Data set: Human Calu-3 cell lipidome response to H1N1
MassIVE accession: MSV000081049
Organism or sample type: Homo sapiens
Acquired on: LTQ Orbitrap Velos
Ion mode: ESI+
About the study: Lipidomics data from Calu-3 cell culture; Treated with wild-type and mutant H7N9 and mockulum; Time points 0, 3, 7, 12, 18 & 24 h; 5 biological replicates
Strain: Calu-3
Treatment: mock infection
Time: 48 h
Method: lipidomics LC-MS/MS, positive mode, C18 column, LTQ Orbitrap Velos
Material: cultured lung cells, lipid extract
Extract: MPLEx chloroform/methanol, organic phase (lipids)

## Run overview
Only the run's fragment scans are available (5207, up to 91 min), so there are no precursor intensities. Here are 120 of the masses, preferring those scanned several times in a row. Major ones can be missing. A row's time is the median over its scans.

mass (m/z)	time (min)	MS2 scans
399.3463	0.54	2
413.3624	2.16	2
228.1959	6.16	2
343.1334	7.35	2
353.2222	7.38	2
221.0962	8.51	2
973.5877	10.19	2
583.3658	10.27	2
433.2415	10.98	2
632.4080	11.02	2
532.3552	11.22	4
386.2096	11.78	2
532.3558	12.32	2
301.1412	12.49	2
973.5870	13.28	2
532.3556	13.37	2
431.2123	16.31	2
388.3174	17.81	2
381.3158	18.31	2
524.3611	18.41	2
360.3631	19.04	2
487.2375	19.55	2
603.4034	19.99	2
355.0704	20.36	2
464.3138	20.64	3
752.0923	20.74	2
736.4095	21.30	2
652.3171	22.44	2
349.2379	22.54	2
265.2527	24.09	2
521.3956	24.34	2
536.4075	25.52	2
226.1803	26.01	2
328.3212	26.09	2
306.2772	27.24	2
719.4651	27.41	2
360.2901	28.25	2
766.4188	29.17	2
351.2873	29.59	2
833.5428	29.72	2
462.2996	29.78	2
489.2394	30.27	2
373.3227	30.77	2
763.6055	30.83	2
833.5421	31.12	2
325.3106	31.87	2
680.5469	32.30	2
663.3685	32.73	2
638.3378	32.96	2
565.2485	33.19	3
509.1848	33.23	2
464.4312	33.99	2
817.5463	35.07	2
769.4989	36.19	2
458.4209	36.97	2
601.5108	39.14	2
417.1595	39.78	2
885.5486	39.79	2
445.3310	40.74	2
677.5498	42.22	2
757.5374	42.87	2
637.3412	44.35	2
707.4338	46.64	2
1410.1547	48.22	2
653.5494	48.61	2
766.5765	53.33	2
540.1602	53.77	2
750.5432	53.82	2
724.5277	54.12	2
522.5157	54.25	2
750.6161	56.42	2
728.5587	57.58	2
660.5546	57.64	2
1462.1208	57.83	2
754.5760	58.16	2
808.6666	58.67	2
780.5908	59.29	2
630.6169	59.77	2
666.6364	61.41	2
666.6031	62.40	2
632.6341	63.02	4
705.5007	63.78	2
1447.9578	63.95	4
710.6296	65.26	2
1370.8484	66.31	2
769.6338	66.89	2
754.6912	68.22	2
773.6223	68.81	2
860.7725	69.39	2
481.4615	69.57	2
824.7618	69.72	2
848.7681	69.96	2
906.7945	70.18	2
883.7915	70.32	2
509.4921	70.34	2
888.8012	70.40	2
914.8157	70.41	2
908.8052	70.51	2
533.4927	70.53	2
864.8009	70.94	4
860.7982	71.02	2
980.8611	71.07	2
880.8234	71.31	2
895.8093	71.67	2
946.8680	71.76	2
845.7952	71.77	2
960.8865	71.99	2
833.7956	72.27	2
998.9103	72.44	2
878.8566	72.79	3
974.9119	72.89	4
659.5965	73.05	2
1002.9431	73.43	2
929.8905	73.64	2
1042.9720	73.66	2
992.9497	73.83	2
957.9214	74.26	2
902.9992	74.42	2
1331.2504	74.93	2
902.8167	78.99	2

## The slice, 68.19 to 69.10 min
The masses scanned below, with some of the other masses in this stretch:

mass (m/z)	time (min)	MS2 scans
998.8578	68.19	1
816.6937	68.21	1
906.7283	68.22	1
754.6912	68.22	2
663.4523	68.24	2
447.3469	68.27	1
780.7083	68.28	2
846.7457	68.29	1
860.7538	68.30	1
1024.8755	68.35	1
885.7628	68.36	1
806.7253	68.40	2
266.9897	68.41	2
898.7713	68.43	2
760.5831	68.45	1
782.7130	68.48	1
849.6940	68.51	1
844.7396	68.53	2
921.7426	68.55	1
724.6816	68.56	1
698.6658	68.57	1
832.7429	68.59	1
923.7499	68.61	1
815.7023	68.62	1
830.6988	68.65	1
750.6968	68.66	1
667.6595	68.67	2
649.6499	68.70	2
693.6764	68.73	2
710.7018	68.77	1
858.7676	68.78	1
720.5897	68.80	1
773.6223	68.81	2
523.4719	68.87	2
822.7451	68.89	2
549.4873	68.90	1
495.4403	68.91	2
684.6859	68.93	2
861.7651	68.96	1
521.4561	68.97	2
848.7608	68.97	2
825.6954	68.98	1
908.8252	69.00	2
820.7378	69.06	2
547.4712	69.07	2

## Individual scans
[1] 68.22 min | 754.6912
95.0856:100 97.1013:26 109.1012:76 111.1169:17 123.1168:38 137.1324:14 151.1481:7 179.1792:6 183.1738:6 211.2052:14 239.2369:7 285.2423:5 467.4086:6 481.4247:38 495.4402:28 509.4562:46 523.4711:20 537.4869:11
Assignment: Lipid: TG 43:0 (C46H88O6, [M+NH4]+).
Fragment ions: 95.0856 C7H11+; 97.1013 C7H13+; 109.1012 C8H13+; 111.1169 C8H15+; 123.1168 C9H15+; 137.1324 C10H17+; 151.1481 C11H19+; 179.1792 C13H23+; 183.1738 C12H23O+; 211.2052 C14H27O+; 239.2369 C16H31O+; 285.2423 C17H33O3+; 467.4086 C29H55O4+; 481.4247 C30H57O4+; 495.4402 C31H59O4+; 509.4562 C32H61O4+; 523.4711 C33H63O4+; 537.4869 C34H65O4+

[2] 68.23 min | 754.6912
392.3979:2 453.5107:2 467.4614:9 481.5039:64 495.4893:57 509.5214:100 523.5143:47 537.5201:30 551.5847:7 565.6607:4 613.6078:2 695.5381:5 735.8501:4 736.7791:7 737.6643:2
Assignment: Composition C46H92NO6+; not identified further. This scan alone may not settle the call.

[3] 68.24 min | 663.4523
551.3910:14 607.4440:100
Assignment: Composition C42H64O4P+; not identified further. This scan alone may not settle the call. Some main peaks are unassigned, so the spectrum may be mixed.

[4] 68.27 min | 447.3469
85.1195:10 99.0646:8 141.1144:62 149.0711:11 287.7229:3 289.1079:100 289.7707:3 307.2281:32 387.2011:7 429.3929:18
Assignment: Tentative composition C28H47O4+. Some main peaks are unassigned, so the spectrum may be mixed.

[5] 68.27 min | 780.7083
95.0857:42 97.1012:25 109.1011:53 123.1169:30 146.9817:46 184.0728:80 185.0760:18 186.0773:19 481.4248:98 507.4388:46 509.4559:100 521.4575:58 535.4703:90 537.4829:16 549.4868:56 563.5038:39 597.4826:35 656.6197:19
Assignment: Lipid: TG 45:1 (C48H90O6, [M+NH4]+).
Fragment ions: 95.0857 C7H11+; 97.1012 C7H13+; 109.1011 C8H13+; 123.1169 C9H15+; 481.4248 C30H57O4+; 507.4388 C32H59O4+; 509.4559 C32H61O4+; 521.4575 C33H61O4+; 535.4703 C34H63O4+; 549.4868 C35H65O4+; 563.5038 C36H67O4+; 656.6197 C40H82NO5+

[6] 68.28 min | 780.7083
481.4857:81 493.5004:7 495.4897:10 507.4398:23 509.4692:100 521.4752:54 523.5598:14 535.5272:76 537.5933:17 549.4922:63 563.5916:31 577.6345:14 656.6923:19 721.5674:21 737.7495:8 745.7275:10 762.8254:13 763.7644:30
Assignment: Tentative composition C48H94NO6+.

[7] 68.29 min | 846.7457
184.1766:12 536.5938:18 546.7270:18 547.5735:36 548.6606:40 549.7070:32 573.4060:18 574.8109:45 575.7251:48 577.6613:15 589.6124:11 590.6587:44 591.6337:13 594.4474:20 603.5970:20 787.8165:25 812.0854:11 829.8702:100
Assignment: Tentative composition C53H98NO6+. The selected precursor is its M+2 isotope peak.

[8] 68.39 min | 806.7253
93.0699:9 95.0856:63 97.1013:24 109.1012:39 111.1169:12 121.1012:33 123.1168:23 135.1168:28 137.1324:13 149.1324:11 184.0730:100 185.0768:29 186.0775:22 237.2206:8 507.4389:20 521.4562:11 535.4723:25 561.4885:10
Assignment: Level 3: TG 47:2 | C50H92O6 | [M+NH4]+. Sum composition; the individual chains are not resolved.
Fragment ions: 93.0699 C7H9+; 95.0856 C7H11+; 97.1013 C7H13+; 109.1012 C8H13+; 111.1169 C8H15+; 121.1012 C9H13+; 123.1168 C9H15+; 135.1168 C10H15+; 137.1324 C10H17+; 149.1324 C11H17+; 237.2206 C16H29O+; 507.4389 C32H59O4+; 521.4562 C33H61O4+; 535.4723 C34H63O4+; 561.4885 C36H65O4+

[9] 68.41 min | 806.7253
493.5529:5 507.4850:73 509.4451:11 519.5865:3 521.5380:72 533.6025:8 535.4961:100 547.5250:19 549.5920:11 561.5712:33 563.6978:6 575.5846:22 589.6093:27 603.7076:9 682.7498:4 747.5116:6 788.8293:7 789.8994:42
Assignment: Composition C50H96NO6+; not identified further. This scan alone may not settle the call.

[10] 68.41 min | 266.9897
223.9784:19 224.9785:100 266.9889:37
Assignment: Reads as inorganic or metal-containing ion. Estimated probability 0.80.

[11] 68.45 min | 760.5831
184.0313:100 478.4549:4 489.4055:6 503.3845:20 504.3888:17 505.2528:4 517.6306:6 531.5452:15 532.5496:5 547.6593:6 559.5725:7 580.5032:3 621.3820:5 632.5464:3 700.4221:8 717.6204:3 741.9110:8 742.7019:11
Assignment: Tentatively the lipid PC 34:1 (C42H83NO8P, [M]+). Estimated probability 0.56.
Fragment ions: 489.4055 C28H58O4P+; 503.3845 C28H56O5P+

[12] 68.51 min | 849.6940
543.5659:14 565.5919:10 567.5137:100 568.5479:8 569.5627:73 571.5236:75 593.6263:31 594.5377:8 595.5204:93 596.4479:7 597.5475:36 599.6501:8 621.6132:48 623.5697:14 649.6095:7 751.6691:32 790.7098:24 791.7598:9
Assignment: C55H93O6+; most likely C55H92O6 as [M+H]+. No structure assigned. This scan alone may not settle the call. Estimated probability 0.75.
Fragment ions: 565.5919 C38H77O2+; 567.5137 C39H67O2+; 569.5627 C40H73O+; 571.5236 C42H67+; 597.5475 C37H73O5+; 599.6501 C43H83+

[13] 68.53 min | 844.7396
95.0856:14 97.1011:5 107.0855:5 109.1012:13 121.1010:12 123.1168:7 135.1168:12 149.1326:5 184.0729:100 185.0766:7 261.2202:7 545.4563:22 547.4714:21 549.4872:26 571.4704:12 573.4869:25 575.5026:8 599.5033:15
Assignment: [M+NH4]+ of TG 50:4, C53H94O6 (rule-based lipid annotation).
Fragment ions: 95.0856 C7H11+; 97.1011 C7H13+; 107.0855 C8H11+; 109.1012 C8H13+; 121.1010 C9H13+; 123.1168 C9H15+; 135.1168 C10H15+; 149.1326 C11H17+; 261.2202 C18H29O+; 545.4563 C35H61O4+; 547.4714 C35H63O4+; 549.4872 C35H65O4+; 571.4704 C37H63O4+; 573.4869 C37H65O4+; 575.5026 C37H67O4+; 599.5033 C39H67O4+

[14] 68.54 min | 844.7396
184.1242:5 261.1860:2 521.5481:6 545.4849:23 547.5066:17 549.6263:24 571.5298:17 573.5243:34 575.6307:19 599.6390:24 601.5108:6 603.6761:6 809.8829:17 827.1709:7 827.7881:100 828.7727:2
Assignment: Tentative composition C53H98NO6+.

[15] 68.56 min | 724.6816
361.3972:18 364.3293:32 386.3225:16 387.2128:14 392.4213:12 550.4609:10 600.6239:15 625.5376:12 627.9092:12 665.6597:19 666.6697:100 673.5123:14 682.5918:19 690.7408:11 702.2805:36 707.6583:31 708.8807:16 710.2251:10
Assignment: Tentative composition C45H90NO5+. This scan alone may not settle the call.

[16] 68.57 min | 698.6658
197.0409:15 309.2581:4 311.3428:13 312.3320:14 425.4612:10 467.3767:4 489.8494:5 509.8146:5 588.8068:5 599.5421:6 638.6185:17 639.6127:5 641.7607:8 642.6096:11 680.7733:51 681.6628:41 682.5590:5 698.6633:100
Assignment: Tentative composition C43H88NO5+.

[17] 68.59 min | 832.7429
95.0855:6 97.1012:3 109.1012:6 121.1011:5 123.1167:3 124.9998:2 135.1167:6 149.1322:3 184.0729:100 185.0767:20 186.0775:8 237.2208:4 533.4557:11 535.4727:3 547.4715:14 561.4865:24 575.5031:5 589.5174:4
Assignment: [M+NH4]+ of TG 49:3, C52H94O6 (rule-based lipid annotation).
Fragment ions: 95.0855 C7H11+; 109.1012 C8H13+; 121.1011 C9H13+; 135.1167 C10H15+; 237.2208 C16H29O+; 533.4557 C34H61O4+; 547.4715 C35H63O4+; 561.4865 C36H65O4+; 575.5031 C37H67O4+

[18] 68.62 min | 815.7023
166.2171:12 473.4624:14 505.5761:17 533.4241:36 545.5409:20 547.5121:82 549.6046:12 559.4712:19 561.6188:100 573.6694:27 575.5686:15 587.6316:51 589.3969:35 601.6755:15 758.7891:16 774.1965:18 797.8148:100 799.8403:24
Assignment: Tentative composition C47H96N2O6P+. This scan alone may not settle the call.

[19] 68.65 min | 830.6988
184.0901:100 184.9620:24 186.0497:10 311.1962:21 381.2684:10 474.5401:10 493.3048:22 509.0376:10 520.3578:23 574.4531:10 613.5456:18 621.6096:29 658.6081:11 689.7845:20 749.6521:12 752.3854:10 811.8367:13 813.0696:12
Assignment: Tentative composition C48H97NO7P+. This scan alone may not settle the call.

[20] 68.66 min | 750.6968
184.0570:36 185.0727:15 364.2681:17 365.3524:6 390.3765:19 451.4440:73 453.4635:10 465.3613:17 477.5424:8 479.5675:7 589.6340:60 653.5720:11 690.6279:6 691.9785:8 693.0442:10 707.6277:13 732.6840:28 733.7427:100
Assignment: C47H92NO5+; most likely C47H91NO5 as [M+H]+. No structure assigned. Some main peaks are unassigned, so the spectrum may be mixed.

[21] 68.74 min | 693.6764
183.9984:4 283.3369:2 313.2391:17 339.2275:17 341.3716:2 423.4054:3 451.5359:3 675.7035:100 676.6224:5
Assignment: Tentative composition C45H89O4+. This scan alone may not settle the call. Some main peaks are unassigned, so the spectrum may be mixed.

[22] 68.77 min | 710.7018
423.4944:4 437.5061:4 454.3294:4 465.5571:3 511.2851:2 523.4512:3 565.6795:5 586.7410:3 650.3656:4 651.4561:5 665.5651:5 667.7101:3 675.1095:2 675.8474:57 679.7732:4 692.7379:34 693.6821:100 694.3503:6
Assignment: Tentative composition C45H92NO4+.

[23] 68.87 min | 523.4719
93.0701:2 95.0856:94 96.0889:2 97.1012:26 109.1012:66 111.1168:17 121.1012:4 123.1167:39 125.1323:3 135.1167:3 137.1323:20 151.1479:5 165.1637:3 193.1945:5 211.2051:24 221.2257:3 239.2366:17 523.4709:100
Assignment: Composition C33H63O4+; not identified further. Estimated probability 0.96.
Fragment ions: 95.0856 C7H11+; 97.1012 C7H13+; 109.1012 C8H13+; 111.1168 C8H15+; 123.1167 C9H15+; 137.1323 C10H17+; 151.1479 C11H19+; 193.1945 C14H25+; 211.2051 C14H27O+; 239.2366 C16H31O+; 523.4709 precursor

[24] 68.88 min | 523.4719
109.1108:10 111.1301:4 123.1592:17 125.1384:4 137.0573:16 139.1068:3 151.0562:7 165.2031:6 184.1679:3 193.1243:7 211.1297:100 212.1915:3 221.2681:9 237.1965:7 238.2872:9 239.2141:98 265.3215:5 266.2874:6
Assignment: Composition C33H63O4+; not identified further. This scan alone may not settle the call.

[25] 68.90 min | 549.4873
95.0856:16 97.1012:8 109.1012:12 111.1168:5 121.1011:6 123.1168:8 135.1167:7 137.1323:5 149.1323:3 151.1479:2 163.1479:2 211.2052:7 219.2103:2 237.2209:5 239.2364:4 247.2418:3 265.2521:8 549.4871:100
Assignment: Composition C35H65O4+; not identified further. Estimated probability 0.99.
Fragment ions: 95.0856 C7H11+; 97.1012 C7H13+; 109.1012 C8H13+; 111.1168 C8H15+; 121.1011 C9H13+; 123.1168 C9H15+; 135.1167 C10H15+; 137.1323 C10H17+; 149.1323 C11H17+; 151.1479 C11H19+; 163.1479 C12H19+; 211.2052 C14H27O+; 219.2103 C16H27+; 237.2209 C16H29O+; 239.2364 C16H31O+; 247.2418 C18H31+; 265.2521 C18H33O+; 549.4871 precursor

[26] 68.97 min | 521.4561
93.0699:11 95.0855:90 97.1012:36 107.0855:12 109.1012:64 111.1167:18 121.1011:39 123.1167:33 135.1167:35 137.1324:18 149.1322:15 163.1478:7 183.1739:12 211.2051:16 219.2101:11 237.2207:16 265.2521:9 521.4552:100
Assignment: Composition C33H61O4+; not identified further. Estimated probability 1.00.
Fragment ions: 93.0699 C7H9+; 95.0855 C7H11+; 97.1012 C7H13+; 107.0855 C8H11+; 109.1012 C8H13+; 111.1167 C8H15+; 121.1011 C9H13+; 123.1167 C9H15+; 135.1167 C10H15+; 137.1324 C10H17+; 149.1322 C11H17+; 163.1478 C12H19+; 183.1739 C12H23O+; 211.2051 C14H27O+; 219.2101 C16H27+; 237.2207 C16H29O+; 265.2521 C18H33O+; 521.4552 precursor

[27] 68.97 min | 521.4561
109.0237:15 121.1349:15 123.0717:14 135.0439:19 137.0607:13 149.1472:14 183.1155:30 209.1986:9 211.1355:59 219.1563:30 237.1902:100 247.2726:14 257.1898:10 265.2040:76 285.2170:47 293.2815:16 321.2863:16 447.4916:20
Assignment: Composition C33H61O4+; not identified further. This scan alone may not settle the call.

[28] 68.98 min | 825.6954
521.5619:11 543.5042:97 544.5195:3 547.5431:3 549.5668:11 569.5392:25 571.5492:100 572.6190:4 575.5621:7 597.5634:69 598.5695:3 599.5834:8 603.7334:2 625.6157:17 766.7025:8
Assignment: Composition C51H94NaO6+; not identified further. This scan alone may not settle the call.

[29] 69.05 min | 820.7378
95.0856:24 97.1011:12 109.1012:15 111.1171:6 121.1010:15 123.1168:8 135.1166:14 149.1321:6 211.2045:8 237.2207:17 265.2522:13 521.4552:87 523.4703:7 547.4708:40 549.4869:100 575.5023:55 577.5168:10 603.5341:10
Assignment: Lipid: TG 48:2 (C51H94O6, [M+NH4]+).
Fragment ions: 95.0856 C7H11+; 97.1011 C7H13+; 109.1012 C8H13+; 111.1171 C8H15+; 121.1010 C9H13+; 123.1168 C9H15+; 135.1166 C10H15+; 149.1321 C11H17+; 237.2207 C16H29O+; 265.2522 C18H33O+; 521.4552 C33H61O4+; 523.4703 C33H63O4+; 547.4708 C35H63O4+; 549.4869 C35H65O4+; 575.5023 C37H67O4+; 577.5168 C37H69O4+; 603.5341 C39H71O4+

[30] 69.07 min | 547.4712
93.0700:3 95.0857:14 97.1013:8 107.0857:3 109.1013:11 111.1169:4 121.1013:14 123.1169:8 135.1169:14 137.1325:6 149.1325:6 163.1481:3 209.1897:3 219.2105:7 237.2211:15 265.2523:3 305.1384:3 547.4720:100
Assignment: Composition C35H63O4+; not identified further. Estimated probability 0.97.
Fragment ions: 93.0700 C7H9+; 95.0857 C7H11+; 97.1013 C7H13+; 107.0857 C8H11+; 109.1013 C8H13+; 111.1169 C8H15+; 121.1013 C9H13+; 123.1169 C9H15+; 135.1169 C10H15+; 137.1325 C10H17+; 149.1325 C11H17+; 163.1481 C12H19+; 209.1897 C14H25O+; 219.2105 C16H27+; 237.2211 C16H29O+; 265.2523 C18H33O+; 547.4720 precursor

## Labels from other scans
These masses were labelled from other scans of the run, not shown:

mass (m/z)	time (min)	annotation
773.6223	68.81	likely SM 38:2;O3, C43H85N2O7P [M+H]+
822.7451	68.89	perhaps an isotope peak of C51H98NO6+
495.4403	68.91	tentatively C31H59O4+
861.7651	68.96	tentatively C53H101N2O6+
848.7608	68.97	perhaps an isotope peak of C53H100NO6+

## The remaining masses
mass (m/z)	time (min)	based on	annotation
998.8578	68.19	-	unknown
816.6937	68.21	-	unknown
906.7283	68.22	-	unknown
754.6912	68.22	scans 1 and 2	TG 43:0, C46H88O6 [M+NH4]+
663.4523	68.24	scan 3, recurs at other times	probably C42H64O4P+ (the spectrum may be mixed) (perhaps background, or a peak's tail)
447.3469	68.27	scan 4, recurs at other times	tentatively C28H47O4+ (the spectrum may be mixed) (perhaps background, or a peak's tail)
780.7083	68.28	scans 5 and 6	TG 45:1, C48H90O6 [M+NH4]+
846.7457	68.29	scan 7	perhaps an isotope peak of C53H98NO6+
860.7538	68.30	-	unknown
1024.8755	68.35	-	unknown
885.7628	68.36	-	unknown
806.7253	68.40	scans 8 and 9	TG 47:2, C50H92O6 [M+NH4]+
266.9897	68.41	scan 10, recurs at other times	probably an inorganic or metal-containing ion (perhaps background, or a peak's tail)
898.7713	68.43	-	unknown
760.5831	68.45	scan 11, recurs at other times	tentatively PC 34:1, C42H83NO8P [M]+ (perhaps background, or a peak's tail)
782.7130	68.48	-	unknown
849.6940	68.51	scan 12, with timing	probably C55H92O6 [M+H]+, though it may just be [M+Na]+ of the molecule that gives 844.7396 (TG 50:4)
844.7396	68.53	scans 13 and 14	TG 50:4, C53H94O6 [M+NH4]+
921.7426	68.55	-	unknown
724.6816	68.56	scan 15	tentatively C45H90NO5+
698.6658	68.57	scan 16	tentatively C43H88NO5+
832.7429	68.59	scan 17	TG 49:3, C52H94O6 [M+NH4]+
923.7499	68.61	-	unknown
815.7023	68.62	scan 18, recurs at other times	tentatively C47H96N2O6P+ (perhaps background, or a peak's tail)
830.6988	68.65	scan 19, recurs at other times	tentatively C48H97NO7P+ (perhaps background, or a peak's tail)
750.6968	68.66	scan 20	probably C47H91NO5 [M+H]+ (the spectrum may be mixed)
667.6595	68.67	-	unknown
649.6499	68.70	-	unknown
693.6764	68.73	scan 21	tentatively C45H89O4+ (the spectrum may be mixed)
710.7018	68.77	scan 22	tentatively C45H92NO4+
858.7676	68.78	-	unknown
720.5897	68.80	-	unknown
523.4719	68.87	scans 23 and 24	C33H63O4+
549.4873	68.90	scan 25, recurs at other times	C35H65O4+ (perhaps background, or a peak's tail)
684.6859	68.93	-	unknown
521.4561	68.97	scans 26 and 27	C33H61O4+
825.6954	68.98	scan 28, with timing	probably [M+Na]+ of the molecule that gives 820.7378 (TG 48:2)
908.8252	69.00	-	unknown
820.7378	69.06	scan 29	TG 48:2, C51H94O6 [M+NH4]+
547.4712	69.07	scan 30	C35H63O4+

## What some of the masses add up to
- At 69.06 min, 2 masses probably come from one molecule, TG 48:2 (C51H94O6): 820.7378 [M+NH4]+ and 825.6954 [M+Na]+.